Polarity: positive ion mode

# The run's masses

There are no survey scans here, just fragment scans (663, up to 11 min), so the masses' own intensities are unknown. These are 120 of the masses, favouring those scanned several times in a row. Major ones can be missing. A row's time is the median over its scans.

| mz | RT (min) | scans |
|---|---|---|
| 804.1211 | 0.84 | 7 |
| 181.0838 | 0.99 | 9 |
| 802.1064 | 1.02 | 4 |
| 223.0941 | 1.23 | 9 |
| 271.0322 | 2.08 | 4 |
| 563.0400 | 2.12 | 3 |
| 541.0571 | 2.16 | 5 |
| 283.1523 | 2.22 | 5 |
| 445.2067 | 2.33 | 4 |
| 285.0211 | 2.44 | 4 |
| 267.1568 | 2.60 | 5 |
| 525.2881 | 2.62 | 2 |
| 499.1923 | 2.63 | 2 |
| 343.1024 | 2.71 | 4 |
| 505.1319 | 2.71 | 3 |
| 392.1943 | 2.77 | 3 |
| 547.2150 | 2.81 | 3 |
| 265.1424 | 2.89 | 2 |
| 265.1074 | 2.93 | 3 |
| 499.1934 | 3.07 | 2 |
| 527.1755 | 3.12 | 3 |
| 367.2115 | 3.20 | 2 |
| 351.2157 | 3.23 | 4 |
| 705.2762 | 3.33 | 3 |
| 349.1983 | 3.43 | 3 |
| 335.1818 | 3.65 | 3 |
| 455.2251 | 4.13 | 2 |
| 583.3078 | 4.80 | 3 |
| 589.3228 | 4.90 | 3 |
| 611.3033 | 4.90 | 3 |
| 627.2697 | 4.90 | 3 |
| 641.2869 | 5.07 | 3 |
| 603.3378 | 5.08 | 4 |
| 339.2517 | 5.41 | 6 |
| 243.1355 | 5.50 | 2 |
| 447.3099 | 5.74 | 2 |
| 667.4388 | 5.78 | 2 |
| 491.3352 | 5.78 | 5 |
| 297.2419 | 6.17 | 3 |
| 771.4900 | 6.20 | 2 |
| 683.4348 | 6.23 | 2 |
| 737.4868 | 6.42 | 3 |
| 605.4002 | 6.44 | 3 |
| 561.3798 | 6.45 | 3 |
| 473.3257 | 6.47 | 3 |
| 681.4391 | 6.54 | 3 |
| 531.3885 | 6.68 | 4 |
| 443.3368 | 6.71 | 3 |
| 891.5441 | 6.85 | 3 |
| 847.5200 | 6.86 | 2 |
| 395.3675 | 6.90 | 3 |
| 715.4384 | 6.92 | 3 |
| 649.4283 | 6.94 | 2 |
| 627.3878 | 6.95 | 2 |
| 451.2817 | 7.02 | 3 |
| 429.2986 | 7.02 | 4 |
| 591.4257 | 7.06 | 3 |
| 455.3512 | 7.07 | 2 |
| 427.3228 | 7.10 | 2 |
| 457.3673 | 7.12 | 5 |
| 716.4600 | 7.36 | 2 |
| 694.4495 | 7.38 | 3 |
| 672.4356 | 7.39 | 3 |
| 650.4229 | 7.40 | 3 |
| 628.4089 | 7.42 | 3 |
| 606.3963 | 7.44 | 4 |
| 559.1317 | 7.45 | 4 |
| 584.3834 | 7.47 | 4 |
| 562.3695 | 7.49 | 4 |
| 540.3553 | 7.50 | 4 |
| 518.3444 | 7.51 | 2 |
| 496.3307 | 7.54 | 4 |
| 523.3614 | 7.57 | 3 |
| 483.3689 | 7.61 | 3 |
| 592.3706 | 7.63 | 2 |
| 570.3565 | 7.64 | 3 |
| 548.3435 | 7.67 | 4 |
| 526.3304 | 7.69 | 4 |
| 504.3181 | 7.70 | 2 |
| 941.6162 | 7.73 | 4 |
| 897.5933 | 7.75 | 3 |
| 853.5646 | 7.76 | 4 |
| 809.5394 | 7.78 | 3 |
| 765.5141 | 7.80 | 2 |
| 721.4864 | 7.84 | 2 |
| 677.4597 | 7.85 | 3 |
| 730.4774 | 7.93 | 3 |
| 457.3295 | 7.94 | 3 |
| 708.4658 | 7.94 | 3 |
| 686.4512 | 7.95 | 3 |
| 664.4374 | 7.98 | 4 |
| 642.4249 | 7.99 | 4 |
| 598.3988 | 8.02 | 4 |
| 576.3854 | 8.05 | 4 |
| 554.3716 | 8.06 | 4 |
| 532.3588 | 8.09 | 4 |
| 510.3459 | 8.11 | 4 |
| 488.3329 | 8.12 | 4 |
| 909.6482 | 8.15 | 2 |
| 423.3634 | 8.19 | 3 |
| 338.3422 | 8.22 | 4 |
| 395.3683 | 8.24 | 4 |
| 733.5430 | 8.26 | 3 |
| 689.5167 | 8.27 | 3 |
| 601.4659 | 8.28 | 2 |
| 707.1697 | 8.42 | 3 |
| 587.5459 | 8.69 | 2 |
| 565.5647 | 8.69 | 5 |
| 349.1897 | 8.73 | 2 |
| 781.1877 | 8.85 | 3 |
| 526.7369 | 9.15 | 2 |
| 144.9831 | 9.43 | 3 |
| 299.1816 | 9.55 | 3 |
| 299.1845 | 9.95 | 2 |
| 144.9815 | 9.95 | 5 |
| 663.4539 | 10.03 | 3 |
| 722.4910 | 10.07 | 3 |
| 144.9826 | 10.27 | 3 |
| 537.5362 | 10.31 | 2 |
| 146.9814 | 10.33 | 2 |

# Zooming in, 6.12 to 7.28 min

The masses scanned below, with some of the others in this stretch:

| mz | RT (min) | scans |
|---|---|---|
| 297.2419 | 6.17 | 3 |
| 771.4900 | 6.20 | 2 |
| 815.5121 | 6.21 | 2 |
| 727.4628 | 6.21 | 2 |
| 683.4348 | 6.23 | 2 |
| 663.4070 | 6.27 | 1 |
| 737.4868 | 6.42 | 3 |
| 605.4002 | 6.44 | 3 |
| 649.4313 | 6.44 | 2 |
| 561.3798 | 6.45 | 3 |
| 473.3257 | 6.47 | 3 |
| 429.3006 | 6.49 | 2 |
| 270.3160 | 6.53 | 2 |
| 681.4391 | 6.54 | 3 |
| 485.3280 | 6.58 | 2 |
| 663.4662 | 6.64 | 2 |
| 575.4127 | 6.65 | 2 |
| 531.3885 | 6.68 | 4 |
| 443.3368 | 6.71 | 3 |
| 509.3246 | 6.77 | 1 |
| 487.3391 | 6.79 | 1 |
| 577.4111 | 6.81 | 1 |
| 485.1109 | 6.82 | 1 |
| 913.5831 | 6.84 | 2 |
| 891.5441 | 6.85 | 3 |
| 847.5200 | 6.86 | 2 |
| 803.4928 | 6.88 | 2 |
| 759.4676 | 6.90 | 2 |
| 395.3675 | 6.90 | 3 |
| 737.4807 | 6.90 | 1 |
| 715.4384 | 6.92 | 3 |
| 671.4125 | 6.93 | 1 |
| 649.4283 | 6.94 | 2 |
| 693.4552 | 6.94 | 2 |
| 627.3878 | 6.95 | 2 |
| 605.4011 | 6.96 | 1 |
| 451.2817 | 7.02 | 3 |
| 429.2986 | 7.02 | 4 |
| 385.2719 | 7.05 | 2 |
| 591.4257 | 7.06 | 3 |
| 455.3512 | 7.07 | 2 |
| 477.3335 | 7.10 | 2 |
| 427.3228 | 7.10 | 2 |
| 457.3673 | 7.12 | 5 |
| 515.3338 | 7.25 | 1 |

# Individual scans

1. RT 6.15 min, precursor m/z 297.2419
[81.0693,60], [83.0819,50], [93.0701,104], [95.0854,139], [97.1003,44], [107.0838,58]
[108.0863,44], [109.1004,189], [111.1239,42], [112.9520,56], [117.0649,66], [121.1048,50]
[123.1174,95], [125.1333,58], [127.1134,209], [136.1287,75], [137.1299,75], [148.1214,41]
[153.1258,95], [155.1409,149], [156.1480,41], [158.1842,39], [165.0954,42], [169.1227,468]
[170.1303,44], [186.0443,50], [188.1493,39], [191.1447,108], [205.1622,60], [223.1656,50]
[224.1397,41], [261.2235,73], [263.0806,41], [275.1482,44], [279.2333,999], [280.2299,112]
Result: Ion formula C18H33O3+; adduct and structure open. This scan alone may not settle the call.

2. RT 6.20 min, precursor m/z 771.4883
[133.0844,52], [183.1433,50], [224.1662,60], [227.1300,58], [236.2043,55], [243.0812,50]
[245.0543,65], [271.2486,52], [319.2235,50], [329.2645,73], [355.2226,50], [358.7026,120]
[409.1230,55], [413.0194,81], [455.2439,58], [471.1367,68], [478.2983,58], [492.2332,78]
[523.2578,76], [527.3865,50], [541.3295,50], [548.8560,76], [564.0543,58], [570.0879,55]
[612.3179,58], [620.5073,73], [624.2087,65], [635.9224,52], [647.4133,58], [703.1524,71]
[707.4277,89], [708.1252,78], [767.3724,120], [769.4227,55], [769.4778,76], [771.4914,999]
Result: Best ion formula, uncertain: C41H71O13+. This scan alone may not settle the call.

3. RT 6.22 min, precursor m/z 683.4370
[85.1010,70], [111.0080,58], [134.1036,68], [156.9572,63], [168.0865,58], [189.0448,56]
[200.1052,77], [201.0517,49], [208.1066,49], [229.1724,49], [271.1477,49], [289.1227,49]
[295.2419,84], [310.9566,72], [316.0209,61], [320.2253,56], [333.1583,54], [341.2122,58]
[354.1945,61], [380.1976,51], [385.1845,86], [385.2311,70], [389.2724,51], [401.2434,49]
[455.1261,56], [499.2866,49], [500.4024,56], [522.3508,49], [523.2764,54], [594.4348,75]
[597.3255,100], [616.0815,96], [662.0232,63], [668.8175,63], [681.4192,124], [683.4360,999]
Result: Best ion formula, uncertain: C37H63O11+. This scan alone may not settle the call.

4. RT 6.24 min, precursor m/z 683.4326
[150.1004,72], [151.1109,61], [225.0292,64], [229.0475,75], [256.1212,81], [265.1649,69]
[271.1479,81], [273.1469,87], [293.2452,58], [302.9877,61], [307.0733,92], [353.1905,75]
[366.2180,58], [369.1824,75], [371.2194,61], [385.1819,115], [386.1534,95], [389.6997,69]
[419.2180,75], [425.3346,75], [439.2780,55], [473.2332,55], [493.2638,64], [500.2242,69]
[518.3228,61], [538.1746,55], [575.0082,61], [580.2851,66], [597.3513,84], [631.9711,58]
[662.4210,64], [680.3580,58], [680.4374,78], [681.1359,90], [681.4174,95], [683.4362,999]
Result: Best ion formula, uncertain: C37H63O11+. This scan alone may not settle the call.

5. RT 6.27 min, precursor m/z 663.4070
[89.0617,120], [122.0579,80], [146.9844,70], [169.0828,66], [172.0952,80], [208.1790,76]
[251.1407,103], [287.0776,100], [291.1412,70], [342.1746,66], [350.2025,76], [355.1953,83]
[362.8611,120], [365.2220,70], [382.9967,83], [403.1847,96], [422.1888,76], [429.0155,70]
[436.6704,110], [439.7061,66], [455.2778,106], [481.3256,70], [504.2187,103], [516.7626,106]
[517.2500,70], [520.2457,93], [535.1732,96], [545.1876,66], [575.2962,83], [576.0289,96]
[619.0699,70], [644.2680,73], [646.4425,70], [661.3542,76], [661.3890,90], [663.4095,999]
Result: Best ion formula, uncertain: C37H59O10+. Another ion of the same compound would help confirm this.

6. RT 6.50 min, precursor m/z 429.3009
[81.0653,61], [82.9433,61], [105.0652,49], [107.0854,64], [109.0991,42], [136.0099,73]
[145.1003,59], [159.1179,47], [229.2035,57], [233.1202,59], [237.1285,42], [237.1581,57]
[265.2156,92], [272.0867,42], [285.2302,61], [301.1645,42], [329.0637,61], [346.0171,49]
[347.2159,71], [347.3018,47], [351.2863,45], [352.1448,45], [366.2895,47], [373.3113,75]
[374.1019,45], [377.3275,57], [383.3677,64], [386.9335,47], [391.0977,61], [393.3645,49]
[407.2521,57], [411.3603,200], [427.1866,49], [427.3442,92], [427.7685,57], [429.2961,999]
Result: By mass alone: 145.1003 C11H13+, 107.0854 C8H11+, 105.0652 C3H9N2O2+.

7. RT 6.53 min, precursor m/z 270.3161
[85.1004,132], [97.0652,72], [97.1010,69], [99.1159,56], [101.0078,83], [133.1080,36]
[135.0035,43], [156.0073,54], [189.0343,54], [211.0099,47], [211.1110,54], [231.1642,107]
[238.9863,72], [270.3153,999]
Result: Ion formula C18H40N+; adduct and structure open.

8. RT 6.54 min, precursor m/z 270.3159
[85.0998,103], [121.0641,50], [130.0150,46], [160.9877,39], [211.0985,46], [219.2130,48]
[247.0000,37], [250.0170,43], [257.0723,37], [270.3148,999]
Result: Best ion formula, uncertain: C18H40N+.

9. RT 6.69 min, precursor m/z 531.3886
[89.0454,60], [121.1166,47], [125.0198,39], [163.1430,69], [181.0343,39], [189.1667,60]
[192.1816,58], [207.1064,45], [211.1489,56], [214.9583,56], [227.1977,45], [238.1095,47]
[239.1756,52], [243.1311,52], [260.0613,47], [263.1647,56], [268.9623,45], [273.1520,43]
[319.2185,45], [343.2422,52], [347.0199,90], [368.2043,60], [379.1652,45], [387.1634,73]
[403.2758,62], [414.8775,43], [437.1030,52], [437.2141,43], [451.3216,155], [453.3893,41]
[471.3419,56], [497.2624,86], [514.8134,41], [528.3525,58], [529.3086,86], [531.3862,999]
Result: Best ion formula, uncertain: C27H56NaO8+. This scan alone may not settle the call.

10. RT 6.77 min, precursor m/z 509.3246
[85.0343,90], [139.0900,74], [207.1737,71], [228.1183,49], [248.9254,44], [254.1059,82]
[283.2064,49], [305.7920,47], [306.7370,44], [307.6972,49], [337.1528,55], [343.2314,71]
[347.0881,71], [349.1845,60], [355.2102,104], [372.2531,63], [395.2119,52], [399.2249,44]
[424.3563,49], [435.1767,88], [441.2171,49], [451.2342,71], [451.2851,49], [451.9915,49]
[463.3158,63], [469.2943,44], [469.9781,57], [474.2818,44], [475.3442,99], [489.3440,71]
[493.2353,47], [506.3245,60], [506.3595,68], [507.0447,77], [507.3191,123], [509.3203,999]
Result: Ion formula C30H46NaO5+; adduct and structure open. Another ion of the same compound would help confirm this.

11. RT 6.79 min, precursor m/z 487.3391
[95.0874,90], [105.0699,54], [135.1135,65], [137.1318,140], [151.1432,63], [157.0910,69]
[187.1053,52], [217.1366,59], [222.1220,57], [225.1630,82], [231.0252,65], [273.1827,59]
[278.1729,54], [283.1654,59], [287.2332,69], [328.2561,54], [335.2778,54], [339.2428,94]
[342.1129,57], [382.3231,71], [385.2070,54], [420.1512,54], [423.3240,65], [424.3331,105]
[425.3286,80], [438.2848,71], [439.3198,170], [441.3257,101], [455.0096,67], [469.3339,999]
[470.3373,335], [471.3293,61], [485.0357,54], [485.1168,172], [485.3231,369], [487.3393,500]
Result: Best ion formula, uncertain: C30H47O5+. This scan alone may not settle the call.

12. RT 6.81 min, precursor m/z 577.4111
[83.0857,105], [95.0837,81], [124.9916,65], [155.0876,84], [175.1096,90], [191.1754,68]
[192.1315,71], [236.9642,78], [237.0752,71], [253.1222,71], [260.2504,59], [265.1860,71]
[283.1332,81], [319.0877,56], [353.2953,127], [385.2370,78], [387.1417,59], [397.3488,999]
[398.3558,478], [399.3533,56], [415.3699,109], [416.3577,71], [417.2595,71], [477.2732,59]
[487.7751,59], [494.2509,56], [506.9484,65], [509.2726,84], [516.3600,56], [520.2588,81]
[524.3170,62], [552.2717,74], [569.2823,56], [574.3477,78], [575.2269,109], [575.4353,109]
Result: Best ion formula, uncertain: C34H57O7+.

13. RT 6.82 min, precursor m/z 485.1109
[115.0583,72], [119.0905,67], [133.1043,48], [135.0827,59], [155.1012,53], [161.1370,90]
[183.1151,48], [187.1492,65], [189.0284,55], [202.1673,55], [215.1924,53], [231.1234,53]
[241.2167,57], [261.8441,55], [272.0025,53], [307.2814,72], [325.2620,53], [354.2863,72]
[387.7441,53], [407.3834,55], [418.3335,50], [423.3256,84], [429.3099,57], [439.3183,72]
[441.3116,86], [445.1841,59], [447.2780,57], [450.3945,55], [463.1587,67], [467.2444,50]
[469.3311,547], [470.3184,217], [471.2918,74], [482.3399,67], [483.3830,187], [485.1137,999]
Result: Ion formula C23H21F3N2NaO3S+; adduct and structure open. Another ion of the same compound would help confirm this.

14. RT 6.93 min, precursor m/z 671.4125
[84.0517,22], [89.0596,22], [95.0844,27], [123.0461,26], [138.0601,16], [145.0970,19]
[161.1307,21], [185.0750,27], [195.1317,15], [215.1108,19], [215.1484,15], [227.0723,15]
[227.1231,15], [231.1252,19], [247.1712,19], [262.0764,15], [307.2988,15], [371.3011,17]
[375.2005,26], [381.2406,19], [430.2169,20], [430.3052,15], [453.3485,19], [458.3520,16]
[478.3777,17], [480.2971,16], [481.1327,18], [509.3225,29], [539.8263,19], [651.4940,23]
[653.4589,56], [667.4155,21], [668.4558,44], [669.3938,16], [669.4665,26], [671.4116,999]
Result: Best ion formula, uncertain: C37H60NaO9+. This scan alone may not settle the call.

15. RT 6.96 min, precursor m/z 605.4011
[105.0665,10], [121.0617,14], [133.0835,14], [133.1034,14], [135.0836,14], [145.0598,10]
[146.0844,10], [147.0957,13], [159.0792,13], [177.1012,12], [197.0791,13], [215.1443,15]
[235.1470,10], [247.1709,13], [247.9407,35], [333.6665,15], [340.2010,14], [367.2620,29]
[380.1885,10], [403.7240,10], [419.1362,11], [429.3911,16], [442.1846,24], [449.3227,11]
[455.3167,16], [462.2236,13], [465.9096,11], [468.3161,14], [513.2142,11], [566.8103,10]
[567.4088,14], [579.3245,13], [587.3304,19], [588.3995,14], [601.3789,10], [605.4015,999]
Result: By mass alone: 145.0598 C5H9N2O3+.

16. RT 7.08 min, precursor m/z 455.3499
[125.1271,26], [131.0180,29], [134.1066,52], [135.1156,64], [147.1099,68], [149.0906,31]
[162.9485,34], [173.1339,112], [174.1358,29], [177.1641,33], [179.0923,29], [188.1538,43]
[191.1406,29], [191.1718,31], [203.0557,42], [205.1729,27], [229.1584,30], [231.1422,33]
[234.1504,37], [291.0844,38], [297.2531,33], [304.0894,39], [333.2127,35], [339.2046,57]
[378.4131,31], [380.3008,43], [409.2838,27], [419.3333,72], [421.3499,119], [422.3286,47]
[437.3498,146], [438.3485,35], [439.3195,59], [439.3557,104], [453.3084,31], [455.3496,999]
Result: Ion formula C30H47O3+; adduct and structure open. This scan alone may not settle the call.

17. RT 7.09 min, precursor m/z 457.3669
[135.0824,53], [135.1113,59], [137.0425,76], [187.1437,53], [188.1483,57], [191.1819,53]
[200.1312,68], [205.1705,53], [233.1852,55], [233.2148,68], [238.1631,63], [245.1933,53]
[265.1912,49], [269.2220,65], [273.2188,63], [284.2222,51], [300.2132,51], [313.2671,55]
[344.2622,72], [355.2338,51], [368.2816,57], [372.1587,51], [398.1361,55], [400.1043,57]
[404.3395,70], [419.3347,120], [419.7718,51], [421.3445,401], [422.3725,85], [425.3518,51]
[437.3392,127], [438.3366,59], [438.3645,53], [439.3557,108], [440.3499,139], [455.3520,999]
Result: Ion formula C30H49O3+; adduct and structure open.

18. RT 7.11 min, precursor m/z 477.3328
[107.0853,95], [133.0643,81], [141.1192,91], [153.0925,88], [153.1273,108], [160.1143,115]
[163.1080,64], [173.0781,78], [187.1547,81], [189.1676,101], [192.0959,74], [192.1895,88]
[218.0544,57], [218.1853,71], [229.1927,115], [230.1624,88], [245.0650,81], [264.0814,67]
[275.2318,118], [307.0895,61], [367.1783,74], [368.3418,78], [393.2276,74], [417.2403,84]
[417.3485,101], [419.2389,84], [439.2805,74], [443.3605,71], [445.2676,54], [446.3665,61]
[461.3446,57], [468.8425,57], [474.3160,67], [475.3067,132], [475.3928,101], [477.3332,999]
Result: Best ion formula, uncertain: C30H46NaO3+. This scan alone may not settle the call.

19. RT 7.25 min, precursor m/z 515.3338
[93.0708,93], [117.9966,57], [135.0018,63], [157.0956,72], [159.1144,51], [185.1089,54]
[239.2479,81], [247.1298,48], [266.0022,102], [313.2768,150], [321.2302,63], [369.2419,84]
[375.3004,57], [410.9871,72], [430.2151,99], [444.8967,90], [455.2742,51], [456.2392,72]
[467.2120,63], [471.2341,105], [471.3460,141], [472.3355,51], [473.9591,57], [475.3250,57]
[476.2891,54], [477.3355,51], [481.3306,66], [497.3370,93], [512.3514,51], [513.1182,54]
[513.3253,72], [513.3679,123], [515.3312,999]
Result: Best ion formula, uncertain: C29H48NaO6+. This scan alone may not settle the call.

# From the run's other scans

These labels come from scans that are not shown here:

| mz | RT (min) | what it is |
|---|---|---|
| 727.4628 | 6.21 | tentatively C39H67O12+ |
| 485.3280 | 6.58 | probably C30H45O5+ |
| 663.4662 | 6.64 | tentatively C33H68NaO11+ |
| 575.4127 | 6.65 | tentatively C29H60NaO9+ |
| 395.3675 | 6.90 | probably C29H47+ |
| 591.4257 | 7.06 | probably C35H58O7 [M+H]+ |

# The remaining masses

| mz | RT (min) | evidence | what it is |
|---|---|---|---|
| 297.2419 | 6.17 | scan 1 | probably C18H33O3+ |
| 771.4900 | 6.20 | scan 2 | tentatively C41H71O13+ |
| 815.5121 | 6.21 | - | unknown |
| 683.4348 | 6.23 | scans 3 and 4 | tentatively C37H63O11+ |
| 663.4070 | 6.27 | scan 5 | tentatively C37H59O10+ |
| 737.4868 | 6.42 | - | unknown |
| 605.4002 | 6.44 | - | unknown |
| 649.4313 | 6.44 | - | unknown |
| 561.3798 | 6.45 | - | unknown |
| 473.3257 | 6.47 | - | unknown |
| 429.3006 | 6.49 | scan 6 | unknown |
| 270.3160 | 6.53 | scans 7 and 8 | probably C18H40N+ |
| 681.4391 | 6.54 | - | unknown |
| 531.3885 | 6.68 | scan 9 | tentatively C27H56NaO8+ |
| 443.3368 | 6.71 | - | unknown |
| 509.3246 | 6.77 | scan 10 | probably C30H46NaO5+ |
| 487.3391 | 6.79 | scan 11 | tentatively C30H47O5+ |
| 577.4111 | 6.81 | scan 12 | tentatively C34H57O7+ |
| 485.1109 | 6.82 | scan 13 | probably C23H21F3N2NaO3S+ |
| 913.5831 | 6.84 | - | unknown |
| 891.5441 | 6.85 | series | probably a PEG-type polymer or detergent, in a series 44.026 Da apart in neutral mass |
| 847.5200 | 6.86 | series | probably a PEG-type polymer or detergent, in a series 44.026 Da apart in neutral mass |
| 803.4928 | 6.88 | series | probably a PEG-type polymer or detergent, in a series 44.026 Da apart in neutral mass |
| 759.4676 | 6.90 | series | probably a PEG-type polymer or detergent, in a series 44.026 Da apart in neutral mass |
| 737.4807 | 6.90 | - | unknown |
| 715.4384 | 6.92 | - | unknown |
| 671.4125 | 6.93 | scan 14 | tentatively C37H60NaO9+ |
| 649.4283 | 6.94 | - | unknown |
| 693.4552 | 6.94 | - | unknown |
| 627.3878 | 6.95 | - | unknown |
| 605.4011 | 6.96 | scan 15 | unknown |
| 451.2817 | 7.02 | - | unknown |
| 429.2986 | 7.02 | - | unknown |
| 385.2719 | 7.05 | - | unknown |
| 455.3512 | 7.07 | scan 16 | probably C30H47O3+ |
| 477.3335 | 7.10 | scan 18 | tentatively C30H46NaO3+ |
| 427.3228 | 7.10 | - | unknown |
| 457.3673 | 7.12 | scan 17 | probably C30H49O3+ |
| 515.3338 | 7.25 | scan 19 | tentatively C29H48NaO6+ |